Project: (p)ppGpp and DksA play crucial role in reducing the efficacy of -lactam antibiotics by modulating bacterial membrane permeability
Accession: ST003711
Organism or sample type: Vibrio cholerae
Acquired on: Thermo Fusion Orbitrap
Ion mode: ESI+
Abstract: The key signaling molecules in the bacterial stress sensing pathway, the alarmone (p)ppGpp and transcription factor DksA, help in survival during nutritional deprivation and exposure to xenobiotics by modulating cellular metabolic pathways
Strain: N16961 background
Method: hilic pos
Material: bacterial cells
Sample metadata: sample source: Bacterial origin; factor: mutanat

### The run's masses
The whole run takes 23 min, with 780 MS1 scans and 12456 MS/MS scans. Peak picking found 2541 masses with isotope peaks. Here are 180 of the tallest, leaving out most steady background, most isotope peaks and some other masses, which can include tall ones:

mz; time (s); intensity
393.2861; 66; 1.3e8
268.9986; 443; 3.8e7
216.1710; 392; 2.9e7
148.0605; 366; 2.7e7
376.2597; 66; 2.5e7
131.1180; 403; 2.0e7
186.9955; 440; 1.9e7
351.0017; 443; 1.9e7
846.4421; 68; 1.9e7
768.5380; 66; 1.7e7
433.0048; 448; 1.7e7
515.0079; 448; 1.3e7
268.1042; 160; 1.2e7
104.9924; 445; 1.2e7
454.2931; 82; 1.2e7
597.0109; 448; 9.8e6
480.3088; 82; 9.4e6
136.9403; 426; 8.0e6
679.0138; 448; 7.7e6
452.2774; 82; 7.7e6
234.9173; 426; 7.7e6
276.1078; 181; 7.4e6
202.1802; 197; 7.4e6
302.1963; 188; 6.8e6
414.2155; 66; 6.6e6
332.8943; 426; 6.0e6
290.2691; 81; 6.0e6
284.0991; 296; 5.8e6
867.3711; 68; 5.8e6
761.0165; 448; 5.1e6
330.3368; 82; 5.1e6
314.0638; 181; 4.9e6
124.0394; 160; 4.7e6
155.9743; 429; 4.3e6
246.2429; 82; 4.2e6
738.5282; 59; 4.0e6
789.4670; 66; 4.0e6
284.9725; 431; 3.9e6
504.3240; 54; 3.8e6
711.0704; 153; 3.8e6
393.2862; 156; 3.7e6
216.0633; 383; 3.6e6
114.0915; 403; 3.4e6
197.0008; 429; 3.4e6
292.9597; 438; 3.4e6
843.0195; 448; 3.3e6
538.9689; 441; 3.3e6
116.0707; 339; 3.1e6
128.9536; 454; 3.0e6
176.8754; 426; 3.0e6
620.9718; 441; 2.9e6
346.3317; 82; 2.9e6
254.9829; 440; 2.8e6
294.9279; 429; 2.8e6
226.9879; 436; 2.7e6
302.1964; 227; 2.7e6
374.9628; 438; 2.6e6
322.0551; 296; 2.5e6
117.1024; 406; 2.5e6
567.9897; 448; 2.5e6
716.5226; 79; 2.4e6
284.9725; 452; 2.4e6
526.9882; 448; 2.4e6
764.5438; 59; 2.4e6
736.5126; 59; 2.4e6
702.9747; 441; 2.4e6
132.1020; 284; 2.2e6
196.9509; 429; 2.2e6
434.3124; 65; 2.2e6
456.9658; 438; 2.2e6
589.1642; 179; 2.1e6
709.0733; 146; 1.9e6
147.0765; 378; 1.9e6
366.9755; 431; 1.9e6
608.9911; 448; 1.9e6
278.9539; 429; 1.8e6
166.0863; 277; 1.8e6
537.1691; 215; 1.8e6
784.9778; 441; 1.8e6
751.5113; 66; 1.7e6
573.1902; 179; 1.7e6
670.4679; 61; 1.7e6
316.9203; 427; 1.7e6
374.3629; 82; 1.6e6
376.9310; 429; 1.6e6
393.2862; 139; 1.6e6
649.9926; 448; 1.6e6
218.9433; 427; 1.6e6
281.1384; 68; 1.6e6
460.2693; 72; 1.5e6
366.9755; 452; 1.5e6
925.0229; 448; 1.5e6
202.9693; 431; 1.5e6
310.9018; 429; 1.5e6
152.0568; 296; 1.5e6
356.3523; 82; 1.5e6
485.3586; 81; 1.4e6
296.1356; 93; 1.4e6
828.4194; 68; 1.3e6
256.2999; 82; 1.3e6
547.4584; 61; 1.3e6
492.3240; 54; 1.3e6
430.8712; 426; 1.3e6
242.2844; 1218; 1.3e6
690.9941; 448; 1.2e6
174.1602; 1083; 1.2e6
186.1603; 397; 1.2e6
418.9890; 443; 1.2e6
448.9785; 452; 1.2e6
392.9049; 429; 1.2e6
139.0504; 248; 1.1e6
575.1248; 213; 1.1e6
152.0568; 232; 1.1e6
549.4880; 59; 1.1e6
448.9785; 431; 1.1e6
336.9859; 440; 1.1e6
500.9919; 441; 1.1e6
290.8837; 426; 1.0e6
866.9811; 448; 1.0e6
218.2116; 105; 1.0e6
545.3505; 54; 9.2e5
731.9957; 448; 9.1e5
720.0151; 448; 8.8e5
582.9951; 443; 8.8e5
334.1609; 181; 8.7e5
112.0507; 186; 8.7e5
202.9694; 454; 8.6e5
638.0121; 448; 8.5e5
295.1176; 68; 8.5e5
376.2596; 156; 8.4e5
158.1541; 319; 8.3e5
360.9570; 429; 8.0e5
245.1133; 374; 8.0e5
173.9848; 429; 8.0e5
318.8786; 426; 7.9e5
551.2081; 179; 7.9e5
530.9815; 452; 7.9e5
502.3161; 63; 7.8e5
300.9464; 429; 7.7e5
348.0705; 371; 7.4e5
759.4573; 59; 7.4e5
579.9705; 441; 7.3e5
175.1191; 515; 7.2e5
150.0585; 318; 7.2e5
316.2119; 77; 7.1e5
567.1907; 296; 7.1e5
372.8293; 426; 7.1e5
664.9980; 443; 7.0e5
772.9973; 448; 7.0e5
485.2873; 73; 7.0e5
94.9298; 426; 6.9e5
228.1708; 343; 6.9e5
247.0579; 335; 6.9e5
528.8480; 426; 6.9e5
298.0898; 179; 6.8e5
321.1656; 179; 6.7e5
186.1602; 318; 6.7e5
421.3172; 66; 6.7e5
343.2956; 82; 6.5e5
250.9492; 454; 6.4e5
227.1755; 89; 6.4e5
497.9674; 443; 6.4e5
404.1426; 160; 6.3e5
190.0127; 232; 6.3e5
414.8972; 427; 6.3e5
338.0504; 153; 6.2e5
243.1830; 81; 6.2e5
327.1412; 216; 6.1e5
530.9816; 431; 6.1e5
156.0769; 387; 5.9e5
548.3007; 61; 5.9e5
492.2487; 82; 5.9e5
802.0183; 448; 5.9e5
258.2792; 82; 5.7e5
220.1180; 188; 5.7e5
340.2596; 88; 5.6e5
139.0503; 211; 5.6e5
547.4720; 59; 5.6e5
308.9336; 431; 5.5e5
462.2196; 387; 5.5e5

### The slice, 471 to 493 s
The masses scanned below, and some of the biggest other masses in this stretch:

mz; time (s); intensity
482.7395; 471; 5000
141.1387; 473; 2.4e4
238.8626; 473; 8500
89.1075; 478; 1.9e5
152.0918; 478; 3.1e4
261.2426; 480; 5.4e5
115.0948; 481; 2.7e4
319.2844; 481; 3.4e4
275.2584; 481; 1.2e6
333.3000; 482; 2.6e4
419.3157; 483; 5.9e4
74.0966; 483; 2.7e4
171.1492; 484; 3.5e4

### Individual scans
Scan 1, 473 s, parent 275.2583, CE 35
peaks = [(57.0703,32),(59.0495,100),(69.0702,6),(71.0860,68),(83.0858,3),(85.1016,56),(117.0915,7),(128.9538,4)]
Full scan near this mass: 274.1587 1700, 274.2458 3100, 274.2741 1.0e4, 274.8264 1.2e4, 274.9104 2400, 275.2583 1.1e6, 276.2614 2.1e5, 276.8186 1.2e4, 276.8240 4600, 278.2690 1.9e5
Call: Ion C16H35O3+, likely [M+H]+ of C16H34O3; structure open. Confidence 0.99.
Ranked candidates for C16H34O3 [M+H]+: 1-(1-decoxypropan-2-yloxy)propan-2-ol, CCCCCCCCCCOCC(C)OCC(C)O: 11%; CC(C)CCCC(C)CCOCC(C)OCC(C)O (in silico): 8%; none of these: 81%
Assigned peaks: m/z 117.0915 C6H13O2+ (C10H22O lost); m/z 85.1016 C6H13+ (C10H22O3 lost); m/z 71.0860 C5H11+; m/z 69.0702 C5H9+; m/z 59.0495 C3H7O+; m/z 57.0703 C4H9+

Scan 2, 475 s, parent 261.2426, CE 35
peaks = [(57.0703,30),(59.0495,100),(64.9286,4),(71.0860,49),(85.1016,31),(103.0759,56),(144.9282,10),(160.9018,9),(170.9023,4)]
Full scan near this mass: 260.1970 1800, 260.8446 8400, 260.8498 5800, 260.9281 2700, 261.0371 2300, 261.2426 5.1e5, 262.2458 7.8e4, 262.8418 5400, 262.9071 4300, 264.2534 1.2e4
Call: Ion C15H33O3+, likely [M+H]+ of C15H32O3; structure open. Confidence 0.96. Class: Organooxygen compounds.
Ranked candidates for C15H32O3 [M+H]+: 1-[2-(2-methoxyethoxy)ethoxy]decane, CCCCCCCCCCOCCOCCOC: 45%; none of these: 55%
Assigned peaks: m/z 103.0759 C5H11O2+ (C10H22O lost); m/z 85.1016 C6H13+ (C9H20O3 lost); m/z 71.0860 C5H11+ (C10H22O3 lost); m/z 59.0495 C3H7O+; m/z 57.0703 C4H9+

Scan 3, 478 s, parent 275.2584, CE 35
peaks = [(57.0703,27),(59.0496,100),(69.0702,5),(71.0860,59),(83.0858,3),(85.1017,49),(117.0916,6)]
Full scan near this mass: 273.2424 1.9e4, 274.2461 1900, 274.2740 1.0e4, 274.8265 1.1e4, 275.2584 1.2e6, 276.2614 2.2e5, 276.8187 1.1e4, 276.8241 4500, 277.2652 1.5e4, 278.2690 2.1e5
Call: Ion C16H35O3+, likely [M+H]+ of C16H34O3; structure open. Confidence 0.99.
Ranked candidates for C16H34O3 [M+H]+: 1-(1-decoxypropan-2-yloxy)propan-2-ol, CCCCCCCCCCOCC(C)OCC(C)O: 11%; CC(C)CCCC(C)CCOCC(C)OCC(C)O (in silico): 8%; none of these: 81%
Assigned peaks: m/z 117.0916 C6H13O2+ (C10H22O lost); m/z 85.1017 C6H13+ (C10H22O3 lost); m/z 71.0860 C5H11+; m/z 69.0702 C5H9+; m/z 59.0496 C3H7O+; m/z 57.0703 C4H9+

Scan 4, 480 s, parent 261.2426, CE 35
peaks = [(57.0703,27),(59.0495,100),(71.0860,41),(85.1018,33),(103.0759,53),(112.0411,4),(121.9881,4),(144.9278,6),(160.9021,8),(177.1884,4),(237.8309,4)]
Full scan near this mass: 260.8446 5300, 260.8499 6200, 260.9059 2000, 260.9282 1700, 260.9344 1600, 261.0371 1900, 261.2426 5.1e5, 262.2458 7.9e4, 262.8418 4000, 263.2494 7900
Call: Ion C15H33O3+, likely [M+H]+ of C15H32O3; structure open. Confidence 0.96. Class: Organooxygen compounds.
Ranked candidates for C15H32O3 [M+H]+: 1-[2-(2-methoxyethoxy)ethoxy]decane, CCCCCCCCCCOCCOCCOC: 45%; none of these: 55%
Assigned peaks: m/z 103.0759 C5H11O2+ (C10H22O lost); m/z 85.1018 C6H13+ (C9H20O3 lost); m/z 71.0860 C5H11+ (C10H22O3 lost); m/z 59.0495 C3H7O+; m/z 57.0703 C4H9+

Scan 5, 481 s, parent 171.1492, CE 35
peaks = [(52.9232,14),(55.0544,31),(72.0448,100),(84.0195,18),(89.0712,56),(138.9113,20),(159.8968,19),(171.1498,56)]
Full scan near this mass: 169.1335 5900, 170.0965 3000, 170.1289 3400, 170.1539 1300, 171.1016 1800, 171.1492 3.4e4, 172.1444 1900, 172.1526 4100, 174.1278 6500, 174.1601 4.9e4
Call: Ion C9H19N2O+, likely [M+H]+ of C9H18N2O; structure open. Confidence 0.96.
Ranked candidates for C9H18N2O [M+H]+: 3-Cyclohexyl-1,1-dimethylurea, CN(C)C(=O)NC1CCCCC1: 28%; N,N,4,4,6-pentamethyl-5,6-dihydro-1,3-oxazin-2-amine, CC1CC(C)(C)N=C(N(C)C)O1: 4%; none of these: 68%
Assigned peaks: m/z 171.1498 C9H19N2O+ precursor; m/z 89.0712 C3H9N2O+ (C6H10 lost); m/z 72.0448 C3H6NO+ (C6H13N lost); m/z 55.0544 C4H7+ (C5H12N2O lost)

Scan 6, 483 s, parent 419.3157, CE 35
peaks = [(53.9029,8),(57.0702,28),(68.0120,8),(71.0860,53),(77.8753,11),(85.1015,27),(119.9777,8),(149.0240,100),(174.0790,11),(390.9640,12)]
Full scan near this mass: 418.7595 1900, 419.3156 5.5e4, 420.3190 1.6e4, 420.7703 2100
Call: Ranked ion formulas (unconfirmed): C26H43O4+ 0.67. The first would be C26H42O4 as [M+H]+. If C26H43O4+: fragments: 149.0240 C8H5O3+, 85.1015 C6H13+, 71.0860 C5H11+, 57.0702 C4H9+. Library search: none.

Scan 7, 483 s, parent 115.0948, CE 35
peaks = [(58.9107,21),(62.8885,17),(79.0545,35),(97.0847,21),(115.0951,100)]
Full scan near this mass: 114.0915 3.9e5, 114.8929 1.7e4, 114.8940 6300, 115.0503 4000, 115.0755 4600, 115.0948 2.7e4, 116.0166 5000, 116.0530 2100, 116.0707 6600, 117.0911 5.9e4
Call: The ion is C6H12NO+. The selected precursor is its M+1 isotope peak. The spectrum may be mixed.

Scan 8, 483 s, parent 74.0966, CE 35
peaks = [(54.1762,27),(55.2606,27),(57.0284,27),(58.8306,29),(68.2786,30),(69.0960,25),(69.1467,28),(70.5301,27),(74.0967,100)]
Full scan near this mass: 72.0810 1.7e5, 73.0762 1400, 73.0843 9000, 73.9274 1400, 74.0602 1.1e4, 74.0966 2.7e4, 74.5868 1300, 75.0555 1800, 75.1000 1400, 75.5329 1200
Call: The ion is C4H12N+. A better scan would help confirm this. Some main peaks are unassigned, so the spectrum may be mixed.

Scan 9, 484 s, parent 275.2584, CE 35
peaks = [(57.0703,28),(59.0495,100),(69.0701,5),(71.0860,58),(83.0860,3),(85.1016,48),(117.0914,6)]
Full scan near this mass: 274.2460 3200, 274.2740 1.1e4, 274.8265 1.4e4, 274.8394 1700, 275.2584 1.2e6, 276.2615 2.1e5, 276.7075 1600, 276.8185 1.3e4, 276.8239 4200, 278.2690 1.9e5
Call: Ion C16H35O3+, likely [M+H]+ of C16H34O3; structure open. Confidence 0.99.
Ranked candidates for C16H34O3 [M+H]+: 1-(1-decoxypropan-2-yloxy)propan-2-ol, CCCCCCCCCCOCC(C)OCC(C)O: 11%; CC(C)CCCC(C)CCOCC(C)OCC(C)O (in silico): 8%; none of these: 81%
Assigned peaks: m/z 117.0914 C6H13O2+ (C10H22O lost); m/z 85.1016 C6H13+ (C10H22O3 lost); m/z 71.0860 C5H11+; m/z 69.0701 C5H9+; m/z 59.0495 C3H7O+; m/z 57.0703 C4H9+

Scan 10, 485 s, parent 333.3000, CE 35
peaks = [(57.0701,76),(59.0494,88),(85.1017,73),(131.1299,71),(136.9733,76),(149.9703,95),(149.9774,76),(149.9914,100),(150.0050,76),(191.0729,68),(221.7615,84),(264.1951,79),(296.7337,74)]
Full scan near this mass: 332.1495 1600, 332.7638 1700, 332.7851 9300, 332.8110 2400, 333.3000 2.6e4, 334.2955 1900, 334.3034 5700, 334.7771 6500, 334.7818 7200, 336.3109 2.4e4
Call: Best ion formula, uncertain: C19H41O4+. A better scan would help confirm this. Some main peaks are unassigned, so the spectrum may be mixed.

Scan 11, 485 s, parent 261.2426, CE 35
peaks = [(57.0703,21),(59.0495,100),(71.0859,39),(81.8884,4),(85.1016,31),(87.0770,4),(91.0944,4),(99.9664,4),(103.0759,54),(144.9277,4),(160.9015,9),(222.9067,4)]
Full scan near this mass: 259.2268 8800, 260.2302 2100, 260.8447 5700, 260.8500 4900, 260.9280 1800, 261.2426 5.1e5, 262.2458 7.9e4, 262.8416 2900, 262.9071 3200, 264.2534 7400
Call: Ion C15H33O3+, likely [M+H]+ of C15H32O3; structure open. Confidence 0.96. Class: Organooxygen compounds.
Ranked candidates for C15H32O3 [M+H]+: 1-[2-(2-methoxyethoxy)ethoxy]decane, CCCCCCCCCCOCCOCCOC: 45%; none of these: 55%
Assigned peaks: m/z 103.0759 C5H11O2+ (C10H22O lost); m/z 85.1016 C6H13+ (C9H20O3 lost); m/z 71.0859 C5H11+ (C10H22O3 lost); m/z 59.0495 C3H7O+; m/z 57.0703 C4H9+

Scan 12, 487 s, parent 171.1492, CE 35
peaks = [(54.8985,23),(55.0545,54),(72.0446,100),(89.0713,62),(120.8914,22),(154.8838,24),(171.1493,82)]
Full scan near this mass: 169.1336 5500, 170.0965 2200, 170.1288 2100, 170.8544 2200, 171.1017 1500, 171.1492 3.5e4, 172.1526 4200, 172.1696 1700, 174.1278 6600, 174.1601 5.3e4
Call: Ion C9H19N2O+, likely [M+H]+ of C9H18N2O; structure open. Confidence 0.96.
Ranked candidates for C9H18N2O [M+H]+: 3-Cyclohexyl-1,1-dimethylurea, CN(C)C(=O)NC1CCCCC1: 29%; N,N,4,4,6-pentamethyl-5,6-dihydro-1,3-oxazin-2-amine, CC1CC(C)(C)N=C(N(C)C)O1: 4%; none of these: 67%
Assigned peaks: m/z 171.1493 C9H19N2O+ precursor; m/z 89.0713 C3H9N2O+ (C6H10 lost); m/z 72.0446 C3H6NO+ (C6H13N lost); m/z 55.0545 C4H7+ (C5H12N2O lost)

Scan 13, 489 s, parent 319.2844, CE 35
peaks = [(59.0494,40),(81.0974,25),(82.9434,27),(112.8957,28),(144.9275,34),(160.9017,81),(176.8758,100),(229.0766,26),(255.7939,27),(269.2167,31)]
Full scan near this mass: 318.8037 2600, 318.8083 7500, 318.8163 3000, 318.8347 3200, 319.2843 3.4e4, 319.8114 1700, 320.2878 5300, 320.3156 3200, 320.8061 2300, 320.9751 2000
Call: Best ion formula, uncertain: C18H39O4+. Another ion of the same compound would help confirm this. Some main peaks are unassigned, so the spectrum may be mixed.

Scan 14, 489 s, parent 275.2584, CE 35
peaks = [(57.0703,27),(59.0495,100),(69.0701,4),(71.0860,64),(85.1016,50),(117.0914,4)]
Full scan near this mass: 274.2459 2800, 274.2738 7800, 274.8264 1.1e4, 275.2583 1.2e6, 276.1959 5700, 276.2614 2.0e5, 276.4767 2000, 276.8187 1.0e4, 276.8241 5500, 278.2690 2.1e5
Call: Ion C16H35O3+, likely [M+H]+ of C16H34O3; structure open. Confidence 0.99.
Ranked candidates for C16H34O3 [M+H]+: 1-(1-decoxypropan-2-yloxy)propan-2-ol, CCCCCCCCCCOCC(C)OCC(C)O: 11%; CC(C)CCCC(C)CCOCC(C)OCC(C)O (in silico): 8%; none of these: 81%
Assigned peaks: m/z 85.1016 C6H13+ (C10H22O3 lost); m/z 71.0860 C5H11+; m/z 69.0701 C5H9+; m/z 59.0495 C3H7O+; m/z 57.0703 C4H9+

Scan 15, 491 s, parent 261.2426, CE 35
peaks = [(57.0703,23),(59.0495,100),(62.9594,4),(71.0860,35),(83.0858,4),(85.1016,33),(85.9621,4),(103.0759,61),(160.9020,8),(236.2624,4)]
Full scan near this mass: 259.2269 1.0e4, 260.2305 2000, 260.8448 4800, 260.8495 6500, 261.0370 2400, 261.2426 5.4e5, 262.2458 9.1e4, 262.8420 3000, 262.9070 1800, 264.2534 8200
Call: Ion C15H33O3+, likely [M+H]+ of C15H32O3; structure open. Confidence 0.96. Class: Organooxygen compounds.
Ranked candidates for C15H32O3 [M+H]+: 1-[2-(2-methoxyethoxy)ethoxy]decane, CCCCCCCCCCOCCOCCOC: 45%; none of these: 55%
Assigned peaks: m/z 103.0759 C5H11O2+ (C10H22O lost); m/z 85.1016 C6H13+ (C9H20O3 lost); m/z 71.0860 C5H11+ (C10H22O3 lost); m/z 59.0495 C3H7O+; m/z 57.0703 C4H9+

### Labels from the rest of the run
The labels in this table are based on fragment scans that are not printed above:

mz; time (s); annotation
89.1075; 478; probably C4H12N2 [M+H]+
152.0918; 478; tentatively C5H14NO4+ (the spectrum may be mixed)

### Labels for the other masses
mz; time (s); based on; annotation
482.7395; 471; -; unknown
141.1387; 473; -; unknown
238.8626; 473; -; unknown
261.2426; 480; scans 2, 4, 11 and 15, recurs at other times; probably C15H32O3 [M+H]+ (perhaps background, or a peak's tail)
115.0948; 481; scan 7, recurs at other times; perhaps an isotope peak of C6H12NO+ (perhaps background, or a peak's tail)
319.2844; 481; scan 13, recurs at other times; tentatively C18H39O4+ (the spectrum may be mixed) (perhaps background, or a peak's tail)
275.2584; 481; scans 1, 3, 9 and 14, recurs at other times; probably C16H34O3 [M+H]+ (perhaps background, or a peak's tail)
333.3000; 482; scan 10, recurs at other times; tentatively C19H41O4+ (the spectrum may be mixed) (perhaps background, or a peak's tail)
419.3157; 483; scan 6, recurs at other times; unknown (perhaps background, or a peak's tail)
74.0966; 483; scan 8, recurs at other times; probably C4H12N+ (the spectrum may be mixed) (perhaps background, or a peak's tail)
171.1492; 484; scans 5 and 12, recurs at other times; probably C9H18N2O [M+H]+ (perhaps background, or a peak's tail)